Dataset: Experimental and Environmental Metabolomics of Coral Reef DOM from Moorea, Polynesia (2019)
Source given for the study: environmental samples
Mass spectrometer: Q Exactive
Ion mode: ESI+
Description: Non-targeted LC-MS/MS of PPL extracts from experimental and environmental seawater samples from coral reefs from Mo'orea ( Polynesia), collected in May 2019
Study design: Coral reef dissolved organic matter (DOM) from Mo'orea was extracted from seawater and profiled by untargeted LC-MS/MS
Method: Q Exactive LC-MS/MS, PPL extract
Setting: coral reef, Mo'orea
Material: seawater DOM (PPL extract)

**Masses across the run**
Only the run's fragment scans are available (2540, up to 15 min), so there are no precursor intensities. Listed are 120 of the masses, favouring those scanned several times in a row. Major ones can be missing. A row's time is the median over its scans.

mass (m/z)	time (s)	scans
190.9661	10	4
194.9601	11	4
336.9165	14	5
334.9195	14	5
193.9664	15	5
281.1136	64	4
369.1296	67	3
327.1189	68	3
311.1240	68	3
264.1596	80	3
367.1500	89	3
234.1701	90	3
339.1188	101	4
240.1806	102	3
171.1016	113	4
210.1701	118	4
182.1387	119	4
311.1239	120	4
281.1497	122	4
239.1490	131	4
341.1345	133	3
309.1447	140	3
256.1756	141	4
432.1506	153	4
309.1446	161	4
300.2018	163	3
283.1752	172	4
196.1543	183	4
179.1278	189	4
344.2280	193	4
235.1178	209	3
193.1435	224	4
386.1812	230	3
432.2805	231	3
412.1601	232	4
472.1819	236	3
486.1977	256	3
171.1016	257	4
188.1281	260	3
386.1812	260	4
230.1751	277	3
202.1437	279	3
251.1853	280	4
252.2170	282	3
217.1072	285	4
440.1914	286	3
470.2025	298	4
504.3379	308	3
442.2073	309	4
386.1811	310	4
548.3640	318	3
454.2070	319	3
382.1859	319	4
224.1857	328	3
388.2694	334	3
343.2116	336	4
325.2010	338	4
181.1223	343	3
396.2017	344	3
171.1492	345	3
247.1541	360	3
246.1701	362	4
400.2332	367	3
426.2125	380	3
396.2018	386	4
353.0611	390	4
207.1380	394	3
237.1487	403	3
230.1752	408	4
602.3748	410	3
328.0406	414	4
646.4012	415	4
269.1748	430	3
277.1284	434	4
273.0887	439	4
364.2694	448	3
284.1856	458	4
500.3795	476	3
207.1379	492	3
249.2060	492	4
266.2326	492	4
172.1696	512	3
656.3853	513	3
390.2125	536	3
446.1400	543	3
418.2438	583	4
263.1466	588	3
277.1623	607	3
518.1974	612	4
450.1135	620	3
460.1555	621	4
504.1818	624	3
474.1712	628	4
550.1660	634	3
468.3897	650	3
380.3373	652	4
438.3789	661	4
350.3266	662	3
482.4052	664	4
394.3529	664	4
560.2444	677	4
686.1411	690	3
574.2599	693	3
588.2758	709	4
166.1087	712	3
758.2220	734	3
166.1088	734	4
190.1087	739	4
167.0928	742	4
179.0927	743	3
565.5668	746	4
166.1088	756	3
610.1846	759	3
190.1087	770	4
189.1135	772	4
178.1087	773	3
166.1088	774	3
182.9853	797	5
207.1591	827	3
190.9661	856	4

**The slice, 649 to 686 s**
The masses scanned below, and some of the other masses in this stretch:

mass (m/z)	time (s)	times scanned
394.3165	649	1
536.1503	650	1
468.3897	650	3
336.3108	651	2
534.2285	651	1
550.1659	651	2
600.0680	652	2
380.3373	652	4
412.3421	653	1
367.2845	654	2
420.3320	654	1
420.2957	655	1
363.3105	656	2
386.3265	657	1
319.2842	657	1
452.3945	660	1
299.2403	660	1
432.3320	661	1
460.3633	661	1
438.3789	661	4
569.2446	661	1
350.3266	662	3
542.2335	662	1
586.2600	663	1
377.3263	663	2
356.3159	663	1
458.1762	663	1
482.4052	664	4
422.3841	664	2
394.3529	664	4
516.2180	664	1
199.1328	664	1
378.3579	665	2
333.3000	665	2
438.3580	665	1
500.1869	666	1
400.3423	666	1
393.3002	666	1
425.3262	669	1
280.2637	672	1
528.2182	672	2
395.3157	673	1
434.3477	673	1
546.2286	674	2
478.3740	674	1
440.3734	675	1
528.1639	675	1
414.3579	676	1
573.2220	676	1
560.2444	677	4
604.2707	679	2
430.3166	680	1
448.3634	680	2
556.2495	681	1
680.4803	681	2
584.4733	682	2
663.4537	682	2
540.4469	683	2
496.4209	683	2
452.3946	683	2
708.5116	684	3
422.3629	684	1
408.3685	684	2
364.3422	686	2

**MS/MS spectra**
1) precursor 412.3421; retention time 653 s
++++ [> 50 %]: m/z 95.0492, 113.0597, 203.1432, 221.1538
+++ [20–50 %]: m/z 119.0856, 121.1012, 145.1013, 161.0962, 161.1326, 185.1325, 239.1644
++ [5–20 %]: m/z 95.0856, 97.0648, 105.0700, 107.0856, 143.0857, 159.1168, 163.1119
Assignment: Ion C24H46NO4+, likely [M+NH4]+ of C24H42O4; structure open. Estimated probability 0.86.
Peak assignments:
- m/z 239.1644 C14H23O3+
- m/z 221.1538 C14H21O2+
- m/z 203.1432 C14H19O+
- m/z 185.1325 C14H17+
- m/z 163.1119 C11H15O+
- m/z 161.1326 C12H17+
- m/z 161.0962 C11H13O+
- m/z 159.1168 C12H15+
- m/z 145.1013 C11H13+
- m/z 143.0857 C11H11+
- m/z 121.1012 C9H13+
- m/z 119.0856 C9H11+
- m/z 113.0597 C6H9O2+
- m/z 107.0856 C8H11+
- m/z 105.0700 C8H9+
- m/z 97.0648 C6H9O+
- m/z 95.0856 C7H11+
- m/z 95.0492 C6H7O+

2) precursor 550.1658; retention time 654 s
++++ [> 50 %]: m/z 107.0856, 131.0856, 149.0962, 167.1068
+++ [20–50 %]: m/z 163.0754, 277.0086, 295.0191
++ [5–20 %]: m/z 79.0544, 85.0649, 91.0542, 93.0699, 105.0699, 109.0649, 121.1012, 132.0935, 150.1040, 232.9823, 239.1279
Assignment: By mass alone: 167.1068 C10H15O2+, 149.0962 C10H13O+, 131.0856 C10H11+, 121.1012 C9H13+, 109.0649 C7H9O+, 107.0856 C8H11+, 105.0699 C8H9+, 93.0699 C7H9+, 91.0542 C7H7+, 85.0649 C5H9O+, 79.0544 C6H7+. Candidate ion formulas, none certain: C20H34NNaO13P+, score 0.20.

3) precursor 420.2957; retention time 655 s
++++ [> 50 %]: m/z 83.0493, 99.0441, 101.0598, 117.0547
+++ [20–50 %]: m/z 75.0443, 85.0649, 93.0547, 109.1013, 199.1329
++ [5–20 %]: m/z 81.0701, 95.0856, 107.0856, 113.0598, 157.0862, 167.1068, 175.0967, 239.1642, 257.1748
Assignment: Ion formula probably C21H42NO7+. Another ion of the same compound would help confirm this. Estimated probability 0.85.
Peak assignments:
- m/z 257.1748 C14H25O4+
- m/z 199.1329 C11H19O3+
- m/z 175.0967 C8H15O4+
- m/z 167.1068 C10H15O2+
- m/z 157.0862 C8H13O3+
- m/z 117.0547 C5H9O3+
- m/z 113.0598 C6H9O2+
- m/z 109.1013 C8H13+
- m/z 107.0856 C8H11+
- m/z 101.0598 C5H9O2+
- m/z 99.0441 C5H7O2+
- m/z 95.0856 C7H11+
- m/z 93.0547 C3H9O3+
- m/z 85.0649 C5H9O+
- m/z 83.0493 C5H7O+
- m/z 81.0701 C6H9+
- m/z 75.0443 C3H7O2+

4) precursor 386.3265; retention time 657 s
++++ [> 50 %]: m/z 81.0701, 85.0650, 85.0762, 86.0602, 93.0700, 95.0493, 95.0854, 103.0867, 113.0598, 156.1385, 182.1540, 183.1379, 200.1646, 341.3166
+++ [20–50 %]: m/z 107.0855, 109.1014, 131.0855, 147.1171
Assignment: Ion formula probably C22H44NO4+. Estimated probability 0.52.
Peak assignments:
- m/z 200.1646 C11H22NO2+
- m/z 183.1379 C11H19O2+
- m/z 182.1540 C11H20NO+
- m/z 156.1385 C9H18NO+
- m/z 147.1171 C11H15+
- m/z 131.0855 C10H11+
- m/z 113.0598 C6H9O2+
- m/z 109.1014 C8H13+
- m/z 107.0855 C8H11+
- m/z 95.0854 C7H11+
- m/z 95.0493 C6H7O+
- m/z 93.0700 C7H9+
- m/z 86.0602 C4H8NO+
- m/z 85.0650 C5H9O+
- m/z 81.0701 C6H9+

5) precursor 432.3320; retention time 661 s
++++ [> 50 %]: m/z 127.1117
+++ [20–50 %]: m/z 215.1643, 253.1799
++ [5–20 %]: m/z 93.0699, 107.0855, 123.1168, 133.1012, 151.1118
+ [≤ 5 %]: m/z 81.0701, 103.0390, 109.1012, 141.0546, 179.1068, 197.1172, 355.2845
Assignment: Ion formula probably C23H46NO6+.
Peak assignments:
- m/z 215.1643 C12H23O3+
- m/z 151.1118 C10H15O+
- m/z 133.1012 C10H13+
- m/z 127.1117 C8H15O+
- m/z 123.1168 C9H15+
- m/z 107.0855 C8H11+
- m/z 103.0390 C4H7O3+
- m/z 93.0699 C7H9+

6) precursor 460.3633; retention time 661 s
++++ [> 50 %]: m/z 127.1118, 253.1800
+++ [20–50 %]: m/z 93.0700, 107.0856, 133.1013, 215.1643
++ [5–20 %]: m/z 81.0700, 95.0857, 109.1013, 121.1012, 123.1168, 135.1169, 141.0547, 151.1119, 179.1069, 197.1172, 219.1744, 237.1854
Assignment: Ion C25H50NO6+, likely [M+NH4]+ of C25H46O6; structure open. Estimated probability 0.82.
Peak assignments:
- m/z 253.1800 C15H25O3+
- m/z 237.1854 C15H25O2+
- m/z 219.1744 C15H23O+
- m/z 215.1643 C12H23O3+
- m/z 197.1172 C11H17O3+
- m/z 179.1069 C11H15O2+
- m/z 151.1119 C10H15O+
- m/z 141.0547 C7H9O3+
- m/z 135.1169 C10H15+
- m/z 133.1013 C10H13+
- m/z 127.1118 C8H15O+
- m/z 123.1168 C9H15+
- m/z 121.1012 C9H13+
- m/z 109.1013 C8H13+
- m/z 107.0856 C8H11+
- m/z 95.0857 C7H11+
- m/z 93.0700 C7H9+
- m/z 81.0700 C6H9+

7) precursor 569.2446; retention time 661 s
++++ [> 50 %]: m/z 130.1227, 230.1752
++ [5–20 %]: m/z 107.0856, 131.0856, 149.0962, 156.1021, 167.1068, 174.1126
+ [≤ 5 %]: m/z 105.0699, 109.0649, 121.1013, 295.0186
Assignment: By mass alone: 174.1126 C8H16NO3+, 167.1068 C10H15O2+, 156.1021 C8H14NO2+, 149.0962 C10H13O+, 131.0856 C10H11+, 130.1227 C7H16NO+, 107.0856 C8H11+.

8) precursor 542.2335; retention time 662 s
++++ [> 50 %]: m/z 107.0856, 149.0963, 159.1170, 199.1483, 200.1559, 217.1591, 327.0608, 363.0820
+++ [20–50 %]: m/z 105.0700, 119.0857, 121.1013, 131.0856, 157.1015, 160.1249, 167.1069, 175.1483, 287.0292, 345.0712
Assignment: By mass alone: 167.1069 C10H15O2+, 159.1170 C12H15+, 157.1015 C12H13+, 149.0963 C10H13O+, 131.0856 C10H11+, 121.1013 C9H13+, 119.0857 C9H11+, 107.0856 C8H11+, 105.0700 C8H9+.

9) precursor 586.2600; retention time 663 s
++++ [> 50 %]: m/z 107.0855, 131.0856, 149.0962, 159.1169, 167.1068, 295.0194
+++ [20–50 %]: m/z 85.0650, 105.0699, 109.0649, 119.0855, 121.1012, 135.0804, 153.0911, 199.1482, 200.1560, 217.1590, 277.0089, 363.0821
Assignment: By mass alone: 167.1068 C10H15O2+, 159.1169 C12H15+, 153.0911 C9H13O2+, 149.0962 C10H13O+, 135.0804 C9H11O+, 131.0856 C10H11+, 121.1012 C9H13+, 119.0855 C9H11+, 109.0649 C7H9O+, 107.0855 C8H11+, 105.0699 C8H9+, 85.0650 C5H9O+.

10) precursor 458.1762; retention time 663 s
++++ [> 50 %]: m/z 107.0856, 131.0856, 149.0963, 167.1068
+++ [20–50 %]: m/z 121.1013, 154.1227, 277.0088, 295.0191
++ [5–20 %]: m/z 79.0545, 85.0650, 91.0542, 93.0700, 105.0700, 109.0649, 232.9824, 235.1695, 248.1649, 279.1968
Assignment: By mass alone: 167.1068 C10H15O2+, 154.1227 C9H16NO+, 149.0963 C10H13O+, 131.0856 C10H11+, 121.1013 C9H13+, 109.0649 C7H9O+, 107.0856 C8H11+, 105.0700 C8H9+, 93.0700 C7H9+, 91.0542 C7H7+, 85.0650 C5H9O+, 79.0545 C6H7+. Candidate ion formulas, none certain: C28H25FNO4+, score 0.15.

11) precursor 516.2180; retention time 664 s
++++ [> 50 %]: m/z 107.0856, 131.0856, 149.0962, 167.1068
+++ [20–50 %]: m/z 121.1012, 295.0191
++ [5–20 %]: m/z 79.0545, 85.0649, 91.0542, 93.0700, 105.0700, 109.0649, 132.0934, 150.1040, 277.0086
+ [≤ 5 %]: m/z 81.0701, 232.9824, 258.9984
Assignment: By mass alone: 167.1068 C10H15O2+, 149.0962 C10H13O+, 131.0856 C10H11+, 121.1012 C9H13+, 109.0649 C7H9O+, 107.0856 C8H11+, 105.0700 C8H9+, 93.0700 C7H9+, 91.0542 C7H7+, 85.0649 C5H9O+, 79.0545 C6H7+. Candidate ion formulas, none certain: C18H40NNaO12P+, score 0.12; C24H39NO7PS+, score 0.11.

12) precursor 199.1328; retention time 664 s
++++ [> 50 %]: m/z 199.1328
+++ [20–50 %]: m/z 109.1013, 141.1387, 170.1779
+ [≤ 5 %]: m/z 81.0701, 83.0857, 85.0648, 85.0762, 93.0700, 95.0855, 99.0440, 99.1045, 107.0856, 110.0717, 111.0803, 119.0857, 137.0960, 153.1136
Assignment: Ion formula probably C11H19O3+.

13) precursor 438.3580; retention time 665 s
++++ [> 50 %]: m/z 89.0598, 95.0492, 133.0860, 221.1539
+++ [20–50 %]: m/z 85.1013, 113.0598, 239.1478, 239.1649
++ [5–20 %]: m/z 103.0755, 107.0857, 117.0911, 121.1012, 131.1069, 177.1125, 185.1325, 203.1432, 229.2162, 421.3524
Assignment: Ion formula probably C26H48NO4+. Estimated probability 0.67.
Peak assignments:
- m/z 239.1649 C14H23O3+
- m/z 229.2162 C14H29O2+
- m/z 221.1539 C14H21O2+
- m/z 203.1432 C14H19O+
- m/z 185.1325 C14H17+
- m/z 131.1069 C7H15O2+
- m/z 121.1012 C9H13+
- m/z 117.0911 C6H13O2+
- m/z 113.0598 C6H9O2+
- m/z 107.0857 C8H11+
- m/z 103.0755 C5H11O2+
- m/z 95.0492 C6H7O+
- m/z 85.1013 C6H13+

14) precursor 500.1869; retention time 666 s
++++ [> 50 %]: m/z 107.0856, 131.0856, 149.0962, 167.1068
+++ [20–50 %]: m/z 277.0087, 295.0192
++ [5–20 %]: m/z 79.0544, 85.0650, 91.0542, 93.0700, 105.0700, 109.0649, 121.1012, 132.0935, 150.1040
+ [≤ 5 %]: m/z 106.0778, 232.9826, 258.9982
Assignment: By mass alone: 167.1068 C10H15O2+, 149.0962 C10H13O+, 131.0856 C10H11+, 121.1012 C9H13+, 109.0649 C7H9O+, 107.0856 C8H11+, 105.0700 C8H9+, 93.0700 C7H9+, 91.0542 C7H7+, 85.0650 C5H9O+, 79.0544 C6H7+. Candidate ion formulas, none certain: C17H36NNaO12P+, score 0.19; C21H30N3O11+, score 0.12.

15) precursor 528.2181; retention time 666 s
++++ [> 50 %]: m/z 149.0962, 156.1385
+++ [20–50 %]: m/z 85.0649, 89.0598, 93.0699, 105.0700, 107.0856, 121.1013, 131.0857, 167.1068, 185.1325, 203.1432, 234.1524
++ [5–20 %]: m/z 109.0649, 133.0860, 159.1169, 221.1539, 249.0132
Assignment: By mass alone: 167.1068 C10H15O2+, 159.1169 C12H15+, 156.1385 C9H18NO+, 149.0962 C10H13O+, 133.0860 C6H13O3+, 131.0857 C10H11+, 121.1013 C9H13+, 109.0649 C7H9O+, 107.0856 C8H11+, 105.0700 C8H9+, 93.0699 C7H9+, 89.0598 C4H9O2+, 85.0649 C5H9O+. Candidate ion formulas, none certain: C25H39NO7PS+, score 0.13.

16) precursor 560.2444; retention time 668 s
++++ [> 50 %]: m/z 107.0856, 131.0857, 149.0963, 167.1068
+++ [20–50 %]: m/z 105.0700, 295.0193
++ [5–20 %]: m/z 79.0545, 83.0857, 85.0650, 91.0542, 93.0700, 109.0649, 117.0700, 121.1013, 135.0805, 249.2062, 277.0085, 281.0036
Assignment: By mass alone: 167.1068 C10H15O2+, 149.0963 C10H13O+, 135.0805 C9H11O+, 131.0857 C10H11+, 121.1013 C9H13+, 117.0700 C9H9+, 109.0649 C7H9O+, 107.0856 C8H11+, 105.0700 C8H9+, 93.0700 C7H9+, 91.0542 C7H7+, 85.0650 C5H9O+, 83.0857 C6H11+, 79.0545 C6H7+. Candidate ion formulas, none certain: C24H38N3O12+, score 0.14.

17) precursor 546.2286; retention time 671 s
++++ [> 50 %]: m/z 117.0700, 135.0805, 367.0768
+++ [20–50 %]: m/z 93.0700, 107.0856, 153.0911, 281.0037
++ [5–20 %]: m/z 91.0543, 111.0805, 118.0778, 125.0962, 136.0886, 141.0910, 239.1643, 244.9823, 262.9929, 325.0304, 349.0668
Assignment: By mass alone: 153.0911 C9H13O2+, 141.0910 C8H13O2+, 135.0805 C9H11O+, 125.0962 C8H13O+, 117.0700 C9H9+, 111.0805 C7H11O+, 107.0856 C8H11+, 93.0700 C7H9+, 91.0543 C7H7+.

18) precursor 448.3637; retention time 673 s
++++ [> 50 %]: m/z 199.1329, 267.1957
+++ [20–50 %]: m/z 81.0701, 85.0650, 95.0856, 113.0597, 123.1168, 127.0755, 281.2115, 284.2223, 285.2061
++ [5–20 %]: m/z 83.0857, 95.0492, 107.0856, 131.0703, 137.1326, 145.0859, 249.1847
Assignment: Ion C24H50NO6+, likely [M+NH4]+ of C24H46O6; structure open. This scan alone may not settle the call. Estimated probability 0.92.
Peak assignments:
- m/z 199.1329 C11H19O3+
- m/z 145.0859 C7H13O3+
- m/z 137.1326 C10H17+
- m/z 131.0703 C6H11O3+
- m/z 127.0755 C7H11O2+
- m/z 123.1168 C9H15+
- m/z 113.0597 C6H9O2+
- m/z 107.0856 C8H11+
- m/z 95.0856 C7H11+
- m/z 95.0492 C6H7O+
- m/z 85.0650 C5H9O+
- m/z 83.0857 C6H11+
- m/z 81.0701 C6H9+

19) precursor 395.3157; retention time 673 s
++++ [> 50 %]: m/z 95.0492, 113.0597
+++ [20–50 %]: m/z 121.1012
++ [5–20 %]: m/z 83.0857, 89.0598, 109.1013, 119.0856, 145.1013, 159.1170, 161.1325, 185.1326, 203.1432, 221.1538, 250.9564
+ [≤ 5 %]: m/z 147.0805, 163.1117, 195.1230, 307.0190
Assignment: Ion C24H43O4+, likely [M+H]+ of C24H42O4; structure open. Estimated probability 0.85.
Peak assignments:
- m/z 221.1538 C14H21O2+
- m/z 203.1432 C14H19O+
- m/z 185.1326 C14H17+
- m/z 163.1117 C11H15O+
- m/z 161.1325 C12H17+
- m/z 159.1170 C12H15+
- m/z 147.0805 C10H11O+
- m/z 145.1013 C11H13+
- m/z 121.1012 C9H13+
- m/z 119.0856 C9H11+
- m/z 113.0597 C6H9O2+
- m/z 109.1013 C8H13+
- m/z 95.0492 C6H7O+
- m/z 83.0857 C6H11+

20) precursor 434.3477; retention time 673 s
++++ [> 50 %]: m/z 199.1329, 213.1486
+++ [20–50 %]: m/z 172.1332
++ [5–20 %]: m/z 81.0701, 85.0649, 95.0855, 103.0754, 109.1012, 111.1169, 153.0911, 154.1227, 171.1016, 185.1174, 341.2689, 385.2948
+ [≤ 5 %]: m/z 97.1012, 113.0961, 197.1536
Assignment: Ion formula probably C23H48NO6+. This scan alone may not settle the call. Estimated probability 0.74.
Peak assignments:
- m/z 385.2948 C22H41O5+
- m/z 341.2689 C20H37O4+
- m/z 213.1486 C12H21O3+
- m/z 199.1329 C11H19O3+
- m/z 197.1536 C12H21O2+
- m/z 185.1174 C10H17O3+
- m/z 172.1332 C9H18NO2+
- m/z 171.1016 C9H15O3+
- m/z 154.1227 C9H16NO+
- m/z 153.0911 C9H13O2+
- m/z 113.0961 C7H13O+
- m/z 111.1169 C8H15+
- m/z 109.1012 C8H13+
- m/z 103.0754 C5H11O2+
- m/z 97.1012 C7H13+
- m/z 95.0855 C7H11+
- m/z 85.0649 C5H9O+
- m/z 81.0701 C6H9+

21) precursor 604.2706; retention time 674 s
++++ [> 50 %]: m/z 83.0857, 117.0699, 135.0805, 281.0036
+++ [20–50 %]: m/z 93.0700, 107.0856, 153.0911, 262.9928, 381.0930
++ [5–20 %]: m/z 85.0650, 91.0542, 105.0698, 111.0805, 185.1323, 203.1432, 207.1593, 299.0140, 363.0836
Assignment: By mass alone: 153.0911 C9H13O2+, 135.0805 C9H11O+, 117.0699 C9H9+, 111.0805 C7H11O+, 107.0856 C8H11+, 105.0698 C8H9+, 93.0700 C7H9+, 91.0542 C7H7+, 85.0650 C5H9O+, 83.0857 C6H11+.

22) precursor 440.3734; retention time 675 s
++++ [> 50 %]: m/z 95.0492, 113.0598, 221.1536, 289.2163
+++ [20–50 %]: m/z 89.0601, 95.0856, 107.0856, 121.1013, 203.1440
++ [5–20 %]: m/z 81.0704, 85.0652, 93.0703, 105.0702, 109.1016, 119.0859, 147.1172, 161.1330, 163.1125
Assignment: Ion C26H50NO4+, likely [M+NH4]+ of C26H46O4; structure open. Estimated probability 0.82.
Peak assignments:
- m/z 221.1536 C14H21O2+
- m/z 203.1440 C14H19O+
- m/z 163.1125 C11H15O+
- m/z 161.1330 C12H17+
- m/z 147.1172 C11H15+
- m/z 121.1013 C9H13+
- m/z 119.0859 C9H11+
- m/z 113.0598 C6H9O2+
- m/z 109.1016 C8H13+
- m/z 107.0856 C8H11+
- m/z 105.0702 C8H9+
- m/z 95.0856 C7H11+
- m/z 95.0492 C6H7O+
- m/z 93.0703 C7H9+
- m/z 85.0652 C5H9O+
- m/z 81.0704 C6H9+

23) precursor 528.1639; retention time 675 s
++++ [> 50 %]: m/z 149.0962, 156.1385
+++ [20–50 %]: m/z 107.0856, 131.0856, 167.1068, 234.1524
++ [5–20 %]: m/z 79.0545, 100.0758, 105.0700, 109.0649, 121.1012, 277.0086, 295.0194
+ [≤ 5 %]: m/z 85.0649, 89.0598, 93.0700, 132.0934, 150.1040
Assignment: By mass alone: 167.1068 C10H15O2+, 156.1385 C9H18NO+, 149.0962 C10H13O+, 131.0856 C10H11+, 121.1012 C9H13+, 109.0649 C7H9O+, 107.0856 C8H11+, 105.0700 C8H9+, 100.0758 C5H10NO+, 79.0545 C6H7+. Candidate ion formulas, none certain: C22H30N3O10S+, score 0.08.

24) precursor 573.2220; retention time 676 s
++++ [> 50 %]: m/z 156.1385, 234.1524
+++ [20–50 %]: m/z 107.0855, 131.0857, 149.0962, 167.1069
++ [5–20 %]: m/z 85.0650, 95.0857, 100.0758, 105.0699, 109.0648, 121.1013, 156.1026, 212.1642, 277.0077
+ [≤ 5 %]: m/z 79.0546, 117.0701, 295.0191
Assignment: By mass alone: 167.1069 C10H15O2+, 156.1385 C9H18NO+, 149.0962 C10H13O+, 131.0857 C10H11+, 121.1013 C9H13+, 109.0648 C7H9O+, 107.0855 C8H11+, 105.0699 C8H9+, 100.0758 C5H10NO+, 95.0857 C7H11+, 85.0650 C5H9O+. Candidate ion formulas, none certain: C24H37N4O10S+, score 0.30.

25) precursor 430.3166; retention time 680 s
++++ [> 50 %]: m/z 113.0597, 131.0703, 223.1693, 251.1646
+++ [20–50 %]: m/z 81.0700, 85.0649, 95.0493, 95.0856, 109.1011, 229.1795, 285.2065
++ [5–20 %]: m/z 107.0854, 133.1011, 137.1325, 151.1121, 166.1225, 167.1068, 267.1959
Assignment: Candidate ion formulas, none certain: C23H44NO6+, score 0.84. Under C23H44NO6+: peaks explained: 285.2065 C16H29O4+, 267.1959 C16H27O3+, 229.1795 C13H25O3+, 223.1693 C14H23O2+, 167.1068 C10H15O2+, 166.1225 C10H16NO+, 151.1121 C10H15O+, 137.1325 C10H17+, 133.1011 C10H13+, 131.0703 C6H11O3+, 113.0597 C6H9O2+, 109.1011 C8H13+, 107.0854 C8H11+, 95.0856 C7H11+, 95.0493 C6H7O+, 85.0649 C5H9O+, 81.0700 C6H9+.

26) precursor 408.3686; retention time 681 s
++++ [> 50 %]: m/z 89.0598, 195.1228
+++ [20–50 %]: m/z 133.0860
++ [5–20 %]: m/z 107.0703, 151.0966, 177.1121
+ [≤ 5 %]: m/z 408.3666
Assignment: Tentatively 2-[2-[2-(2-tetradecoxyethoxy)ethoxy]ethoxy]ethanol, CCCCCCCCCCCCCCOCCOCCOCCOCCO or a related isomer (C22H46O5, [M+NH4]+). Estimated probability 0.64. Likely class: Organooxygen compounds.
Peak assignments:
- m/z 408.3666 C22H50NO5+ precursor
- m/z 195.1228 C8H19O5+
- m/z 151.0966 C6H15O4+
- m/z 107.0703 C4H11O3+

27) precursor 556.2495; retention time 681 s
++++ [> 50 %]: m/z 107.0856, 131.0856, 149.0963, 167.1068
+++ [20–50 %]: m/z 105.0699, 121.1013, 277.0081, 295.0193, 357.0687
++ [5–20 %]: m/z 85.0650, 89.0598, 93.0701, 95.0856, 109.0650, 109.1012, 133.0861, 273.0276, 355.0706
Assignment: By mass alone: 167.1068 C10H15O2+, 149.0963 C10H13O+, 133.0861 C6H13O3+, 131.0856 C10H11+, 121.1013 C9H13+, 109.1012 C8H13+, 109.0650 C7H9O+, 107.0856 C8H11+, 105.0699 C8H9+, 95.0856 C7H11+, 93.0701 C7H9+, 89.0598 C4H9O2+, 85.0650 C5H9O+.

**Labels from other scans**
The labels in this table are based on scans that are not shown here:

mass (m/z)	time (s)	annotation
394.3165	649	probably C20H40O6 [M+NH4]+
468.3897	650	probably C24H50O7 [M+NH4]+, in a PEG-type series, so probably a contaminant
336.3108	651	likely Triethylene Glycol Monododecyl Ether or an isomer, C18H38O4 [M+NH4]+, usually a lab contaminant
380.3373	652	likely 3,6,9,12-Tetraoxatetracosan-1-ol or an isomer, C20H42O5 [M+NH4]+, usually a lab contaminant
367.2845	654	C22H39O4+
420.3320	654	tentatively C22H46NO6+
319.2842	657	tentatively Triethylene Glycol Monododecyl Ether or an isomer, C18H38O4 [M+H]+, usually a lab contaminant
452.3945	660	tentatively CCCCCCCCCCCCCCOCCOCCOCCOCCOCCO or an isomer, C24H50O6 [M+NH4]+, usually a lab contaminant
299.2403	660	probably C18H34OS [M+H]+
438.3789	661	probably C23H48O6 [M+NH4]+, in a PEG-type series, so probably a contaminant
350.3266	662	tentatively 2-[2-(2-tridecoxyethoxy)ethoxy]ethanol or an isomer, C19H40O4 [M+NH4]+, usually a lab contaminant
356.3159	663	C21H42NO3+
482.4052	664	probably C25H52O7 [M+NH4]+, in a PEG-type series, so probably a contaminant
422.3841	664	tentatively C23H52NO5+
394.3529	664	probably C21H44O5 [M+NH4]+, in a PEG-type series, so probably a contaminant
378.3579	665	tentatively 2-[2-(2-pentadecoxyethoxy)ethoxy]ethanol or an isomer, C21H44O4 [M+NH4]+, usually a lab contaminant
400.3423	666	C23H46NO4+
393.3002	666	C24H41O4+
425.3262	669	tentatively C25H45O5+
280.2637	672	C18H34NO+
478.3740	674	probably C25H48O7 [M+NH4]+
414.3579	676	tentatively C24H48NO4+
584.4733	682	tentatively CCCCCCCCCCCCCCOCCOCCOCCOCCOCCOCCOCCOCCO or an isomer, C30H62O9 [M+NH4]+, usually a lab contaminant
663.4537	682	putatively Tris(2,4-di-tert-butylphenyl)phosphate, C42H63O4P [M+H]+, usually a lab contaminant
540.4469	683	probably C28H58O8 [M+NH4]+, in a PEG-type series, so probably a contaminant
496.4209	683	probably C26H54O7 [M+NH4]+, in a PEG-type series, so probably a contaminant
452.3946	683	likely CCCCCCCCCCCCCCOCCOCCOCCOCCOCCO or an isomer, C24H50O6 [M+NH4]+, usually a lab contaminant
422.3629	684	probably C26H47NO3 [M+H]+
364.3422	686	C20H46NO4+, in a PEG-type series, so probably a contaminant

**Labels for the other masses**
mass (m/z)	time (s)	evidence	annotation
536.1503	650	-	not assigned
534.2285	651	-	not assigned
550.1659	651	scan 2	not assigned
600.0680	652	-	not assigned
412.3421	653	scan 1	probably C24H42O4 [M+NH4]+
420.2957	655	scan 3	tentatively C21H42NO7+
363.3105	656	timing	probably [M+H]+ of the molecule that gives 380.3373 (likely 3,6,9,12-Tetraoxatetracosan-1-ol or an isomer), usually a lab contaminant
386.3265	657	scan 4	tentatively C22H44NO4+
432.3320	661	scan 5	tentatively C23H46NO6+
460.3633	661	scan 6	probably C25H46O6 [M+NH4]+
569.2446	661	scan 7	not assigned
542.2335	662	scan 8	not assigned
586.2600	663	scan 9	not assigned
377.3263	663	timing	probably [M+H]+ of the molecule that gives 394.3529 (C21H44O5), in a PEG-type series, so probably a contaminant
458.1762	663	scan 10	not assigned
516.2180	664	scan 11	not assigned
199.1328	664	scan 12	tentatively C11H19O3+
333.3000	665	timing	probably [M+H]+ of the molecule that gives 350.3266 (tentatively 2-[2-(2-tridecoxyethoxy)ethoxy]ethanol or an isomer), usually a lab contaminant
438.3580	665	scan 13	tentatively C26H48NO4+
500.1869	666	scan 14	not assigned
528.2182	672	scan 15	not assigned
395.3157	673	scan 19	probably C24H42O4 [M+H]+
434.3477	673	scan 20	tentatively C23H48NO6+
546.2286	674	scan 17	not assigned
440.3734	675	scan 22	probably C26H46O4 [M+NH4]+
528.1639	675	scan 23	not assigned
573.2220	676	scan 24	not assigned
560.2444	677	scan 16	not assigned
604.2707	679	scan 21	not assigned
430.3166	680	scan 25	not assigned
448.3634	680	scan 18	probably C24H46O6 [M+NH4]+
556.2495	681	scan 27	not assigned
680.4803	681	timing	probably [M+NH4]+ of the molecule that gives 663.4537 (putatively Tris(2,4-di-tert-butylphenyl)phosphate), usually a lab contaminant
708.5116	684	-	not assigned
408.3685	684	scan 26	tentatively 2-[2-[2-(2-tetradecoxyethoxy)ethoxy]ethoxy]ethanol or an isomer, C22H46O5 [M+NH4]+, usually a lab contaminant

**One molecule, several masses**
- At 652 s, 2 masses probably come from one molecule, likely 3,6,9,12-Tetraoxatetracosan-1-ol or an isomer (C20H42O5), usually a lab contaminant: 380.3373 [M+NH4]+ and 363.3105 [M+H]+.
- At 662 s, 2 masses probably come from one molecule, tentatively 2-[2-(2-tridecoxyethoxy)ethoxy]ethanol or an isomer (C19H40O4), usually a lab contaminant: 350.3266 [M+NH4]+ and 333.3000 [M+H]+.
- At 664 s, 2 masses probably come from one molecule, C21H44O5, in a PEG-type series, so probably a contaminant: 394.3529 [M+NH4]+ and 377.3263 [M+H]+.
- At 682 s, 2 masses probably come from one molecule, putatively Tris(2,4-di-tert-butylphenyl)phosphate (C42H63O4P), usually a lab contaminant: 663.4537 [M+H]+ and 680.4803 [M+NH4]+.